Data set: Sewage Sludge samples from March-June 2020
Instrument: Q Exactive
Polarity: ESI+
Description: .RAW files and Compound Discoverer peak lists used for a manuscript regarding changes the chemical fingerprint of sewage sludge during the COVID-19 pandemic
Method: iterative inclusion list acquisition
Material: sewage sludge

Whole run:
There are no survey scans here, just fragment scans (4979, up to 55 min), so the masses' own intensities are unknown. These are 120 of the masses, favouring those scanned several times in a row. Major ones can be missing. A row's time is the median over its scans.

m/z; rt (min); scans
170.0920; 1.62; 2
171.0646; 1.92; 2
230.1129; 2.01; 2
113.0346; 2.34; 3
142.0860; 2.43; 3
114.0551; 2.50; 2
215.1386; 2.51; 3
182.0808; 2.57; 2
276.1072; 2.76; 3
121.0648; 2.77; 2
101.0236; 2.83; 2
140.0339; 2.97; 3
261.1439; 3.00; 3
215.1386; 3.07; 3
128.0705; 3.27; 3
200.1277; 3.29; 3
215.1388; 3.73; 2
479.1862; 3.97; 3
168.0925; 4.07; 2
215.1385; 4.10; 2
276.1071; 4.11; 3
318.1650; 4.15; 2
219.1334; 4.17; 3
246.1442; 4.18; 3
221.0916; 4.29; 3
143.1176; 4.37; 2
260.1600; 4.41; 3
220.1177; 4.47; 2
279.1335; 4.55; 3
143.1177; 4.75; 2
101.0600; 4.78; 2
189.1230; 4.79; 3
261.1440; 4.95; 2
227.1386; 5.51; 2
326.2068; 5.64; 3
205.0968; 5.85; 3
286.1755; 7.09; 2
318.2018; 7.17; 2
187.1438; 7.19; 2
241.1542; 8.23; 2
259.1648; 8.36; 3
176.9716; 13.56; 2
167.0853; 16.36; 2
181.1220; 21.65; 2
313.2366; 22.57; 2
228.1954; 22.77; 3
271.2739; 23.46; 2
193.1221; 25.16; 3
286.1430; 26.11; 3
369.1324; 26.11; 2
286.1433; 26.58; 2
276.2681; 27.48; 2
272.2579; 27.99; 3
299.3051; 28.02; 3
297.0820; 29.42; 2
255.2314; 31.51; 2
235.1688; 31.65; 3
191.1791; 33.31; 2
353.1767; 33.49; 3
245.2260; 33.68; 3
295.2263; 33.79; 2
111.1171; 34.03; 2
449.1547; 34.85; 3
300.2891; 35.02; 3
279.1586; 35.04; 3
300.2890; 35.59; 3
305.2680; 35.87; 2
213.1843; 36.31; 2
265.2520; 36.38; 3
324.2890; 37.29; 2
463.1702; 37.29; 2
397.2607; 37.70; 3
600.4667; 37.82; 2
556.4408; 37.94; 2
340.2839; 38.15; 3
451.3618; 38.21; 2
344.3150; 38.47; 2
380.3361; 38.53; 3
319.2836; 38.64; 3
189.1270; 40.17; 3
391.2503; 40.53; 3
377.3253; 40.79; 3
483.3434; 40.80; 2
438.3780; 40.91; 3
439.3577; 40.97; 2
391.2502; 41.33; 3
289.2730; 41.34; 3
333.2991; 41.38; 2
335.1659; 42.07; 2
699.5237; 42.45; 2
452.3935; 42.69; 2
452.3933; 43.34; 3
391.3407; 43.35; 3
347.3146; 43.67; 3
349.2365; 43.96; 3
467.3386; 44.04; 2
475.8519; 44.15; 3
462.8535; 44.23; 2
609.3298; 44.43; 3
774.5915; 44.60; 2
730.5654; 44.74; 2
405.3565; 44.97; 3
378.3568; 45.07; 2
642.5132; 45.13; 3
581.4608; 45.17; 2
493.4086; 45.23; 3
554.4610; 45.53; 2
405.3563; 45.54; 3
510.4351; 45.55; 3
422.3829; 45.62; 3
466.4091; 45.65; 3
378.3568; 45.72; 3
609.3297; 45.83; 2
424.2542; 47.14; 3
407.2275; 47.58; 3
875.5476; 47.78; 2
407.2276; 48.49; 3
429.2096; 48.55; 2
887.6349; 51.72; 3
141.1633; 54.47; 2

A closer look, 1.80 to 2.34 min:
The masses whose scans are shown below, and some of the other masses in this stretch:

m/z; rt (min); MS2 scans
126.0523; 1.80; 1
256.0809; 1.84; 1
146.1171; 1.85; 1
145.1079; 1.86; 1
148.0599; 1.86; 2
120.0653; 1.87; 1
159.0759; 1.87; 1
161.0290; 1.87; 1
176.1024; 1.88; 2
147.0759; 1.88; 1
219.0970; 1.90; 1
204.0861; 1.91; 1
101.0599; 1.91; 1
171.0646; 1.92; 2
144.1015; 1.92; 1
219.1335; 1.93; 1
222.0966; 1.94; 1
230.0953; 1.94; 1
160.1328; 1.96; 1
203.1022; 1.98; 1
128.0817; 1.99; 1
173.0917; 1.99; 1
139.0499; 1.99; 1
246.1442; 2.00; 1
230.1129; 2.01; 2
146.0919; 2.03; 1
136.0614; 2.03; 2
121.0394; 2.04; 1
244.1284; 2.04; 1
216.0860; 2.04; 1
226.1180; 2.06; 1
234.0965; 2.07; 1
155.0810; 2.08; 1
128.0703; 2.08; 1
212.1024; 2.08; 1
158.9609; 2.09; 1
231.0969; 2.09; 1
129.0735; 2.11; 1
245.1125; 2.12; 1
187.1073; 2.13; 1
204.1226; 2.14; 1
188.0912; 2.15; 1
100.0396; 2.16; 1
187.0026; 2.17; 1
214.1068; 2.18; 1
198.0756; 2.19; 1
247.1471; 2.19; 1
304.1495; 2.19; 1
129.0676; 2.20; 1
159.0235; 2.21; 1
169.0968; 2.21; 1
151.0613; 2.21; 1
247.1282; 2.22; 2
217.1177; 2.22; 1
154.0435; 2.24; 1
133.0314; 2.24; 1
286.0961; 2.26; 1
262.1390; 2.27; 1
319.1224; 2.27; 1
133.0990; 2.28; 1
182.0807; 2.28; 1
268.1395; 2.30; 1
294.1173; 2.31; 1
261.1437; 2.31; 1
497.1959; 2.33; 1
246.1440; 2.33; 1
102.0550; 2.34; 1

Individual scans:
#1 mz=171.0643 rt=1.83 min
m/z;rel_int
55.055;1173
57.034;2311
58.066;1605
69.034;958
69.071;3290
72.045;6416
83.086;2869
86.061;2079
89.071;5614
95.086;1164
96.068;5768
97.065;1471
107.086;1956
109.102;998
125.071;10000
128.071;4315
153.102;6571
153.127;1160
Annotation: Losses from the precursor: C2H2O3 to 97.065. Fragments with one fitting formula: 125.071 C6H9N2O+, 97.065 C6H9O+, 89.071 C3H9N2O+, 83.086 C6H11+. No formula scored well. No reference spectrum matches.

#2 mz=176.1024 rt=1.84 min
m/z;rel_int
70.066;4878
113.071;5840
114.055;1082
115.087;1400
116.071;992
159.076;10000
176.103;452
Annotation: Neutral formula C6H13N3O3 ([M+H]+); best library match Citrulline, SMILES N=C(O)NCCCC(N)C(=O)O.
Assigned peaks: 70.066 C4H8N+ | 113.071 C5H9N2O+ (loss of CH5NO2) | 114.055 C5H8NO2+ (loss of CH6N2O) | 115.087 C5H11N2O+ (loss of CH3NO2) | 116.071 C5H10NO2+ (piece *CCCC(N)C(=O)O) | 159.076 C6H11N2O3+ (loss of NH3) | 176.103 C6H14N3O3+ (precursor)

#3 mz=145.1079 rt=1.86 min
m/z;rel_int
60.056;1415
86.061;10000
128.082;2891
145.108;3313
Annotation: [M+H]+ of C5H12N4O, probably 4-guanidinobutanamide, NC(=O)CCCN=C(N)N.
Possible structures for C5H12N4O [M+H]+ (probability): 4-guanidinobutanamide, NC(=O)CCCN=C(N)N: 0.82 | something else: 0.18
Assigned peaks: 86.061 C4H8NO+ (piece *CCCC(N)=O) | 128.082 C5H10N3O+ (loss of NH3) | 145.108 C5H13N4O+ (precursor)

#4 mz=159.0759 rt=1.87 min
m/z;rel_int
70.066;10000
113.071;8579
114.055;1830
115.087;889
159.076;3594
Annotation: Elutes with scan 2, and together they fit one molecule, C6H13N3O3, as [M+H]+ there and [M+H-NH3]+ here. The ion is then C6H11N2O3+.
Possible structures for C6H10N2O3 [M+H]+ (probability): NC(CCCN=C=O)C(=O)O (in silico): 0.09 | 2-oxo-1,3-diazepane-4-carboxylic acid, O=C1NCCCC(C(=O)O)N1: 0.07 | something else: 0.84
Assigned peaks: 70.066 C4H8N+ (loss of C2H3NO3) | 113.071 C5H9N2O+ (loss of CH2O2) | 114.055 C5H8NO2+ (loss of CH3NO) | 115.087 C5H11N2O+ (loss of CO2) | 159.076 C6H11N2O3+ (precursor)

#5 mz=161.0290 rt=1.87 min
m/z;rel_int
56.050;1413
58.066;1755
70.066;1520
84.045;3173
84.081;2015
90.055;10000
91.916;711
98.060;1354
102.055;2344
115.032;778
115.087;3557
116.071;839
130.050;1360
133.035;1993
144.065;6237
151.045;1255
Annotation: Losses from the precursor: CO to 133.035. Fragments with one fitting formula: 90.055 C3H8NO2+. No formula scored well. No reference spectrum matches.

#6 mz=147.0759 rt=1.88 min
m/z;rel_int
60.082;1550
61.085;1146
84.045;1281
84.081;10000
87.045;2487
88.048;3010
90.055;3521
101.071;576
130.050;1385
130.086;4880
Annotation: C5H11N2O3+; most likely C5H10N2O3 as [M+H]+. No structure assigned.

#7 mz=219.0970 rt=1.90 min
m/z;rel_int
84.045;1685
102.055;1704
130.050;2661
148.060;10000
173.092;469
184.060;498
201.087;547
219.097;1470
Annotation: [M+H]+ of C8H14N2O5; probably Alanine glutamate, CC(N)C(=O)NC(CCC(=O)O)C(=O)O or a near isomer. Class: Carboxylic acids and derivatives.
Assigned peaks: 84.045 C4H6NO+ | 102.055 C4H8NO2+ | 130.050 C5H8NO3+ (loss of C3H7NO2) | 148.060 C5H10NO4+ (loss of C3H5NO) | 173.092 C7H13N2O3+ (loss of CH2O2) | 184.060 C8H10NO4+ (loss of H2O + NH3) | 201.087 C8H13N2O4+ (loss of H2O) | 219.097 C8H15N2O5+ (precursor)

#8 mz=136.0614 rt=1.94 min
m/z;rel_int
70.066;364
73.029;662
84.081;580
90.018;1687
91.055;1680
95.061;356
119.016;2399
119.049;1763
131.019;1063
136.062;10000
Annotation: The ion is C5H6N5+. This scan alone may not settle the call.

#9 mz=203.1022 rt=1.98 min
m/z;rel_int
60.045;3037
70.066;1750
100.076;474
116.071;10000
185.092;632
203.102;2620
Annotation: [M+H]+ of C8H14N2O4; probably Ser-Pro, NC(CO)C(=O)N1CCCC1C(=O)O or a near isomer.
Assigned peaks: 60.045 C2H6NO+ | 70.066 C4H8N+ | 100.076 C5H10NO+ | 116.071 C5H10NO2+ (loss of C3H5NO2) | 185.092 C8H13N2O3+ (loss of H2O) | 203.102 C8H15N2O4+ (precursor)

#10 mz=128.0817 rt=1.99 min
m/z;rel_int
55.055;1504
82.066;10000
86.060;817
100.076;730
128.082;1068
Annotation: The ion is C5H10N3O+.

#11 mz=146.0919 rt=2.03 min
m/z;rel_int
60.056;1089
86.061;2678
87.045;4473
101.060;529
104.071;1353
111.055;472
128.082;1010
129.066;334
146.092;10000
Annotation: [M+H]+ of 4-guanidinobutanoic acid (C5H11N3O2); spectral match. N=C(N)NCCCC(=O)O.
Assigned peaks: 86.061 C4H8NO+ (loss of CH4N2O) | 87.045 C4H7O2+ (piece *CCCC(=O)O) | 104.071 C4H10NO2+ (loss of CH2N2) | 111.055 C5H7N2O+ (loss of H2O + NH3) | 128.082 C5H10N3O+ (loss of H2O) | 129.066 C5H9N2O2+ (loss of NH3) | 146.092 C5H12N3O2+ (precursor)

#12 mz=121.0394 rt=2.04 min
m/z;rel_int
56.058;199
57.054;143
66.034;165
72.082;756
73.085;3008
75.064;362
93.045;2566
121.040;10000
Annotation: The ion is C6H5N2O+.

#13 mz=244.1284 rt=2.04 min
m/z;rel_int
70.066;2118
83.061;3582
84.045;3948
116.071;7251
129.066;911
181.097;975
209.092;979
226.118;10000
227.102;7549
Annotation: The ion is C10H18N3O4+.

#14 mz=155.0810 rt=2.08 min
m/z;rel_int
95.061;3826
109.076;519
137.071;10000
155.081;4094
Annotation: C7H11N2O2+; most likely C7H10N2O2 as [M+H]+. No structure assigned.
Assigned peaks: 95.061 C5H7N2+ (loss of C2H4O2) | 109.076 C6H9N2+ (loss of CH2O2) | 137.071 C7H9N2O+ (loss of H2O) | 155.081 C7H11N2O2+ (precursor)

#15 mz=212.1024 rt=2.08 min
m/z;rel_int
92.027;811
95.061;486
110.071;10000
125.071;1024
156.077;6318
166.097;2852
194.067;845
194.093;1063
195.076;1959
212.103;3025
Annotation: C9H14N3O3+; most likely C9H13N3O3 as [M+H]+. No structure assigned. Class: Carboxylic acids and derivatives.
Assigned peaks: 95.061 C5H7N2+ | 110.071 C5H8N3+ | 125.071 C6H9N2O+ (loss of C3H5NO2) | 156.077 C6H10N3O2+ (loss of C3H4O) | 166.097 C8H12N3O+ (loss of CH2O2) | 194.093 C9H12N3O2+ (loss of H2O) | 212.103 C9H14N3O3+ (precursor)

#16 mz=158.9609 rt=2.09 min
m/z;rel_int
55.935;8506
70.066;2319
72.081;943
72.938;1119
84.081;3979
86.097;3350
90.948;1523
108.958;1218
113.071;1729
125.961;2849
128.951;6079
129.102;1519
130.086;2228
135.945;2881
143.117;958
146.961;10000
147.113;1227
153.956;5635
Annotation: Likely inorganic or metal-containing ion.

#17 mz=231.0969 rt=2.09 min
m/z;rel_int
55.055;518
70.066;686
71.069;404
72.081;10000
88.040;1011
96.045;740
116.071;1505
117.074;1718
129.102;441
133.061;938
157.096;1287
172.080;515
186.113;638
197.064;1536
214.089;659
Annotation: Tentatively Aspartyl-proline, NC(CC(=O)O)C(=O)N1CCCC1C(=O)O or a related isomer (C9H14N2O5, [M+H]+). This scan alone may not settle the call.
Assigned peaks: 55.055 C4H7+ | 70.066 C4H8N+ | 72.081 C4H10N+ | 88.040 C3H6NO2+ | 96.045 C5H6NO+ | 116.071 C5H10NO2+ | 129.102 C6H13N2O+ | 133.061 C4H9N2O3+ (loss of C5H6O2)

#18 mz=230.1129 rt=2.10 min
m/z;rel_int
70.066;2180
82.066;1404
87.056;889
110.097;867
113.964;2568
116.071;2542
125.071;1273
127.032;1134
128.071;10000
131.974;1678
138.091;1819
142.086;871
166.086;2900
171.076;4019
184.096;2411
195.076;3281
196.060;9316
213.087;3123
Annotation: C9H16N3O4+; most likely C9H15N3O4 as [M+H]+. No structure assigned.
Possible structures for C9H15N3O4 [M+H]+ (probability): asparagylproline, NC(=O)CC(N)C(=O)N1CCCC1C(=O)O: 0.36 | something else: 0.64
Assigned peaks: 70.066 C4H8N+ | 82.066 C5H8N+ | 87.056 C3H7N2O+ | 110.097 C7H12N+ | 116.071 C5H10NO2+ | 125.071 C6H9N2O+ | 128.071 C6H10NO2+ | 142.086 C7H12NO2+ (loss of C2H4N2O2) | 171.076 C7H11N2O3+ (loss of C2H5NO) | 195.076 C9H11N2O3+ (loss of H2O + NH3) | 213.087 C9H13N2O4+ (loss of NH3)

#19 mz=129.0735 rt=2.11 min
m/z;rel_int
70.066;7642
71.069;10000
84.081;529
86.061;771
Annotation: The ion is C6H10NO2+. What was isolated is the M+1 isotope of that ion.

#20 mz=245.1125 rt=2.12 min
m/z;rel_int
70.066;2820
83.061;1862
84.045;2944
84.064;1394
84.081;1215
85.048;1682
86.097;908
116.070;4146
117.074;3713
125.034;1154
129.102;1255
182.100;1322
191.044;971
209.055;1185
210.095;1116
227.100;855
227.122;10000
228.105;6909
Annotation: Ion formula probably C10H17N2O5+. Another ion of the same compound would help confirm this.

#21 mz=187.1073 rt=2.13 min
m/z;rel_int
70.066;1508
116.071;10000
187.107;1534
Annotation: [M+H]+ of C8H14N2O3; probably Alanyl-proline, CC(N)C(=O)N1CCCC1C(=O)O or a near isomer.
Assigned peaks: 70.066 C4H8N+ | 116.071 C5H10NO2+ (loss of C3H5NO) | 187.107 C8H15N2O3+ (precursor)

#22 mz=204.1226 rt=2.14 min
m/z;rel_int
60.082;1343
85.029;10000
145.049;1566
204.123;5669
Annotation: The ion is C9H18NO4+. Class: Carboxylic acids and derivatives.
Assigned peaks: 60.082 C3H10N+ | 85.029 C4H5O2+ | 145.049 C6H9O4+ (loss of C3H9N) | 204.123 C9H18NO4+ (precursor)

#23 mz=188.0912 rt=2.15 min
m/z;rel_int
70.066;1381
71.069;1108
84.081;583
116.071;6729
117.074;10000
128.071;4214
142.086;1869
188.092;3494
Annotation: C8H14NO4+; most likely C8H13NO4 as [M+H]+. No structure assigned.
Possible structures for C8H13NO4 [M+H]+ (probability): 1-(2-carboxyethyl)pyrrolidine-2-carboxylic acid, O=C(O)CCN1CCCC1C(=O)O: 0.45 | 6-(carboxymethyl)piperidine-2-carboxylic acid, O=C(O)CC1CCCC(C(=O)O)N1: 0.03 | something else: 0.52
Assigned peaks: 70.066 C4H8N+ | 84.081 C5H10N+ | 116.071 C5H10NO2+ (loss of C3H4O2) | 128.071 C6H10NO2+ (loss of C2H4O2) | 142.086 C7H12NO2+ (loss of CH2O2) | 188.092 C8H14NO4+ (precursor)

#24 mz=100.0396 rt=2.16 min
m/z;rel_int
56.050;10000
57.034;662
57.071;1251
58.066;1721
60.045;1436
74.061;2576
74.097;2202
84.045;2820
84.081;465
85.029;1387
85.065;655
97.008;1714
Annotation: Ion formula probably C4H6NO2+.

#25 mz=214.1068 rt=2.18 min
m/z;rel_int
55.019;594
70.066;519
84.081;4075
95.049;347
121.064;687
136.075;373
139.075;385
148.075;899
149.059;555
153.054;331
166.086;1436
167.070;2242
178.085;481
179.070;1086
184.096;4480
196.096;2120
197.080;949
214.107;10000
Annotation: C10H16NO4+; most likely C10H15NO4 as [M+H]+. No structure assigned.
Assigned peaks: 55.019 C3H3O+ | 70.066 C4H8N+ | 84.081 C5H10N+ | 95.049 C6H7O+ | 121.064 C8H9O+ (loss of C2H7NO3) | 136.075 C8H10NO+ (loss of C2H6O3) | 139.075 C8H11O2+ (loss of C2H5NO2) | 148.075 C9H10NO+ | 149.059 C9H9O2+ | 153.054 C8H9O3+ (loss of C2H7NO) | 166.086 C9H12NO2+ (loss of CH4O2) | 167.070 C9H11O3+ (loss of CH5NO) | 179.070 C10H11O3+ (loss of H2O + NH3) | 184.096 C9H14NO3+ (loss of CH2O) | 196.096 C10H14NO3+ (loss of H2O) | 214.107 C10H16NO4+ (precursor)

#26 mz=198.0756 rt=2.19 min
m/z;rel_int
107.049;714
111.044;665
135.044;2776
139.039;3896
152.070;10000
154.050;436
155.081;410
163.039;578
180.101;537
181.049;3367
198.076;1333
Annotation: Tentatively dopa, NC(Cc1ccc(O)c(O)c1)C(=O)O or a related isomer (C9H11NO4, [M+H]+). Class: Carboxylic acids and derivatives.
Possible structures for C9H11NO4 [M+H]+ (probability): dopa, NC(Cc1ccc(O)c(O)c1)C(=O)O: 0.46 | something else: 0.54
Assigned peaks: 107.049 C7H7O+ (loss of C2H5NO3) | 111.044 C6H7O2+ (loss of C3H5NO2) | 135.044 C8H7O2+ (loss of CH5NO2) | 139.039 C7H7O3+ (loss of C2H5NO) | 152.070 C8H10NO2+ (loss of CH2O2) | 154.050 C7H8NO3+ (loss of C2H4O) | 163.039 C9H7O3+ (loss of H2O + NH3) | 181.049 C9H9O4+ (loss of NH3) | 198.076 C9H12NO4+ (precursor)

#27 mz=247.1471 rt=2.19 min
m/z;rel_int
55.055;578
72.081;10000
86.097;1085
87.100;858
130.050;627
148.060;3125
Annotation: Fragments with one fitting formula: 86.097 C5H12N+. No formula scored well. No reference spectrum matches.

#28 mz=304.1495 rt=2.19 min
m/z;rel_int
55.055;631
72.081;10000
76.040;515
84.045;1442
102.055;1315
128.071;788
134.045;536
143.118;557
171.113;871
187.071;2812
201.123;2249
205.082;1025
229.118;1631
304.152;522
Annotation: Tentatively Val-Glu-Gly, CC(C)C(N)C(=O)NC(CCC(=O)O)C(=O)NCC(=O)O or a related isomer (C12H21N3O6, [M+H]+).
Assigned peaks: 55.055 C4H7+ | 72.081 C4H10N+ | 76.040 C2H6NO2+ | 84.045 C4H6NO+ | 102.055 C4H8NO2+ | 128.071 C6H10NO2+ | 134.045 C4H8NO4+ | 143.118 C7H15N2O+ | 171.113 C8H15N2O2+ | 187.071 C7H11N2O4+ | 201.123 C9H17N2O3+ | 205.082 C7H13N2O5+ (loss of C5H9NO) | 229.118 C10H17N2O4+ (loss of C2H5NO2) | 304.152 C12H22N3O6+ (precursor)

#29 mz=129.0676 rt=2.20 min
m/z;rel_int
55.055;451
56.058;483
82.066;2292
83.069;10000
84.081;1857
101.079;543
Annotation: Fragments with one fitting formula: 82.066 C5H8N+. No formula scored well. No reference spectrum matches.

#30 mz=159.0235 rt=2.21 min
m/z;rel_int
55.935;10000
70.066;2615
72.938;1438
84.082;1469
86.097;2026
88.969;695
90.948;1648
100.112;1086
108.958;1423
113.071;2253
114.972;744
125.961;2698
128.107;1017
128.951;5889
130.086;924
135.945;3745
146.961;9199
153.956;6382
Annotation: Likely inorganic or metal-containing ion.

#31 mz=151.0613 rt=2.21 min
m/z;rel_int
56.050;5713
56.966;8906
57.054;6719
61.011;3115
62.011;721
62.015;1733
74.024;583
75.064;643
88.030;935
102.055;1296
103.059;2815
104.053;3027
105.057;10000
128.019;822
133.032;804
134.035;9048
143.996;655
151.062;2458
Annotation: The ion is C5H12NO2S+. What was isolated is the M+1 isotope of that ion.

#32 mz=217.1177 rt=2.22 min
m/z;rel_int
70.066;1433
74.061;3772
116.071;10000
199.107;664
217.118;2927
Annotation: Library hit: H-thr-pro-oh; C9H16N2O4; [M+H]+; CC(O)C(N)C(=O)N1CCCC1C(=O)O.
Assigned peaks: 70.066 C4H8N+ pyrrolinium (proline/pyrrolidine immonium) | 74.061 C3H8NO+ | 116.071 C5H10NO2+ (piece *N1CCCC1C(=O)O) | 199.107 C9H15N2O3+ (loss of H2O) | 217.118 C9H17N2O4+ (precursor)

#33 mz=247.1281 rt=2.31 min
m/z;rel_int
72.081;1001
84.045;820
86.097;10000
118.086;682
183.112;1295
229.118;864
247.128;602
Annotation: C10H19N2O5+; most likely C10H18N2O5 as [M+H]+. No structure assigned. Class: Carboxylic acids and derivatives.
Possible structures for C10H18N2O5 [M+H]+ (probability): Ile-Asp, CCC(C)C(N)C(=O)NC(CC(=O)O)C(=O)O: 0.14 | Leu-Asp, CC(C)CC(N)C(=O)NC(CC(=O)O)C(=O)O: 0.12 | Asp-Ile, CCC(C)C(NC(=O)C(N)CC(=O)O)C(=O)O: 0.03 | something else: 0.71
Assigned peaks: 72.081 C4H10N+ | 84.045 C4H6NO+ | 86.097 C5H12N+ | 118.086 C5H12NO2+ | 183.112 C9H15N2O2+ (loss of CH2O2 + H2O) | 229.118 C10H17N2O4+ (loss of H2O) | 247.128 C10H19N2O5+ (precursor)

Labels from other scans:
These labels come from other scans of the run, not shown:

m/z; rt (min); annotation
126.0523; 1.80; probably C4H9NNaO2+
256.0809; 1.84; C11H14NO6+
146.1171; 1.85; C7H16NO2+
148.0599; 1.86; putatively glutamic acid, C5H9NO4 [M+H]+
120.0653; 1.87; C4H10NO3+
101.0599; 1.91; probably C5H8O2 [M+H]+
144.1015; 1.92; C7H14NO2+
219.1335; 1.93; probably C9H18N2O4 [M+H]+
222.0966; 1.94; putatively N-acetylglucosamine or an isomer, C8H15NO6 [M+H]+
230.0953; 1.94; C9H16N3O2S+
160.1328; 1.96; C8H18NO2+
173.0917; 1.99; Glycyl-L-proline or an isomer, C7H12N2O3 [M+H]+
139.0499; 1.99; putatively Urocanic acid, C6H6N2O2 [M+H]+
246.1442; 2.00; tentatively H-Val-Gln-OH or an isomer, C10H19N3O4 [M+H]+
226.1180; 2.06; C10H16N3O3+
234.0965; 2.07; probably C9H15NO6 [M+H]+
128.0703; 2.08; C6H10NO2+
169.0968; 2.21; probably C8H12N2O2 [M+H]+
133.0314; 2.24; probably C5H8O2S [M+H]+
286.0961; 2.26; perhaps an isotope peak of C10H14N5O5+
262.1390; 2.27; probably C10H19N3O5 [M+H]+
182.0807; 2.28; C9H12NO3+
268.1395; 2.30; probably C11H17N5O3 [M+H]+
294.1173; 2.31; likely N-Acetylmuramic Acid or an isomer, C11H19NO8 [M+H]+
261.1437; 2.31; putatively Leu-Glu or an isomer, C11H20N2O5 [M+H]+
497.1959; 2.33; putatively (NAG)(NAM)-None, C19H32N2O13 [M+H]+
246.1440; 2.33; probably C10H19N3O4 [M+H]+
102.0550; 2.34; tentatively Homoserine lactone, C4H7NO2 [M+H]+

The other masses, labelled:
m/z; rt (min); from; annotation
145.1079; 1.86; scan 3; likely 4-guanidinobutanamide, C5H12N4O [M+H]+
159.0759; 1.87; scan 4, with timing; probably [M+H-NH3]+ of the molecule that gives 176.1024 (putatively Citrulline)
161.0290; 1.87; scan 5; unknown
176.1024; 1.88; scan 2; putatively Citrulline, C6H13N3O3 [M+H]+
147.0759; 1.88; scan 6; probably C5H10N2O3 [M+H]+
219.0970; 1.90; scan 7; likely Alanine glutamate or an isomer, C8H14N2O5 [M+H]+
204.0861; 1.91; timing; probably [M+H-H2O]+ of the molecule that gives 222.0966 (putatively N-acetylglucosamine or an isomer)
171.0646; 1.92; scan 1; unknown
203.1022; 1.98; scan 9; likely Ser-Pro or an isomer, C8H14N2O4 [M+H]+
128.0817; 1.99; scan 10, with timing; probably [M+H-H2O]+ of the molecule that gives 146.0919 (putatively 4-guanidinobutanoic acid)
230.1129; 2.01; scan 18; probably C9H15N3O4 [M+H]+
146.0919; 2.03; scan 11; putatively 4-guanidinobutanoic acid, C5H11N3O2 [M+H]+
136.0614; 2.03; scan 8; probably C5H6N5+
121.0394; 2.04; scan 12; probably C6H5N2O+
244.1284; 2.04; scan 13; probably C10H18N3O4+
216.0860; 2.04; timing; probably [M+H-H2O]+ of the molecule that gives 234.0965 (C9H15NO6)
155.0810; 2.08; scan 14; probably C7H10N2O2 [M+H]+
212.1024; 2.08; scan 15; probably C9H13N3O3 [M+H]+
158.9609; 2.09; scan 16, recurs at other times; probably an inorganic or metal-containing ion (perhaps background, or a peak's tail)
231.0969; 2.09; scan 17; tentatively Aspartyl-proline or an isomer, C9H14N2O5 [M+H]+
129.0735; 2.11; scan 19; perhaps an isotope peak of C6H10NO2+
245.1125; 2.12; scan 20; tentatively C10H17N2O5+
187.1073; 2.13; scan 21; likely Alanyl-proline or an isomer, C8H14N2O3 [M+H]+
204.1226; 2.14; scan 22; C9H18NO4+
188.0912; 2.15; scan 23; probably C8H13NO4 [M+H]+
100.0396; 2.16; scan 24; tentatively C4H6NO2+
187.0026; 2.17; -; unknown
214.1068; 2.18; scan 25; probably C10H15NO4 [M+H]+
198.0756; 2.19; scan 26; tentatively dopa or an isomer, C9H11NO4 [M+H]+
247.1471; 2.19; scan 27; unknown
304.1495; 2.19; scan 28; tentatively Val-Glu-Gly or an isomer, C12H21N3O6 [M+H]+
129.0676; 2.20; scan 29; unknown
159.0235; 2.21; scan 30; probably an inorganic or metal-containing ion
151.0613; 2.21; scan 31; perhaps an isotope peak of C5H12NO2S+
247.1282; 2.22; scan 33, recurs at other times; probably C10H18N2O5 [M+H]+ (perhaps background, or a peak's tail)
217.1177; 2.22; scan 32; putatively H-thr-pro-oh, C9H16N2O4 [M+H]+
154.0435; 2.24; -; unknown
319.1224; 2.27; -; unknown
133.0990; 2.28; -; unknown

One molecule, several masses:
- At 1.88 min, 2 masses probably come from one molecule, putatively Citrulline (C6H13N3O3): 176.1024 [M+H]+ and 159.0759 [M+H-NH3]+.
- At 1.94 min, 2 masses probably come from one molecule, putatively N-acetylglucosamine or an isomer (C8H15NO6): 222.0966 [M+H]+ and 204.0861 [M+H-H2O]+.
- At 2.03 min, 2 masses probably come from one molecule, putatively 4-guanidinobutanoic acid (C5H11N3O2): 146.0919 [M+H]+ and 128.0817 [M+H-H2O]+.
- At 2.07 min, 2 masses probably come from one molecule, C9H15NO6: 234.0965 [M+H]+ and 216.0860 [M+H-H2O]+.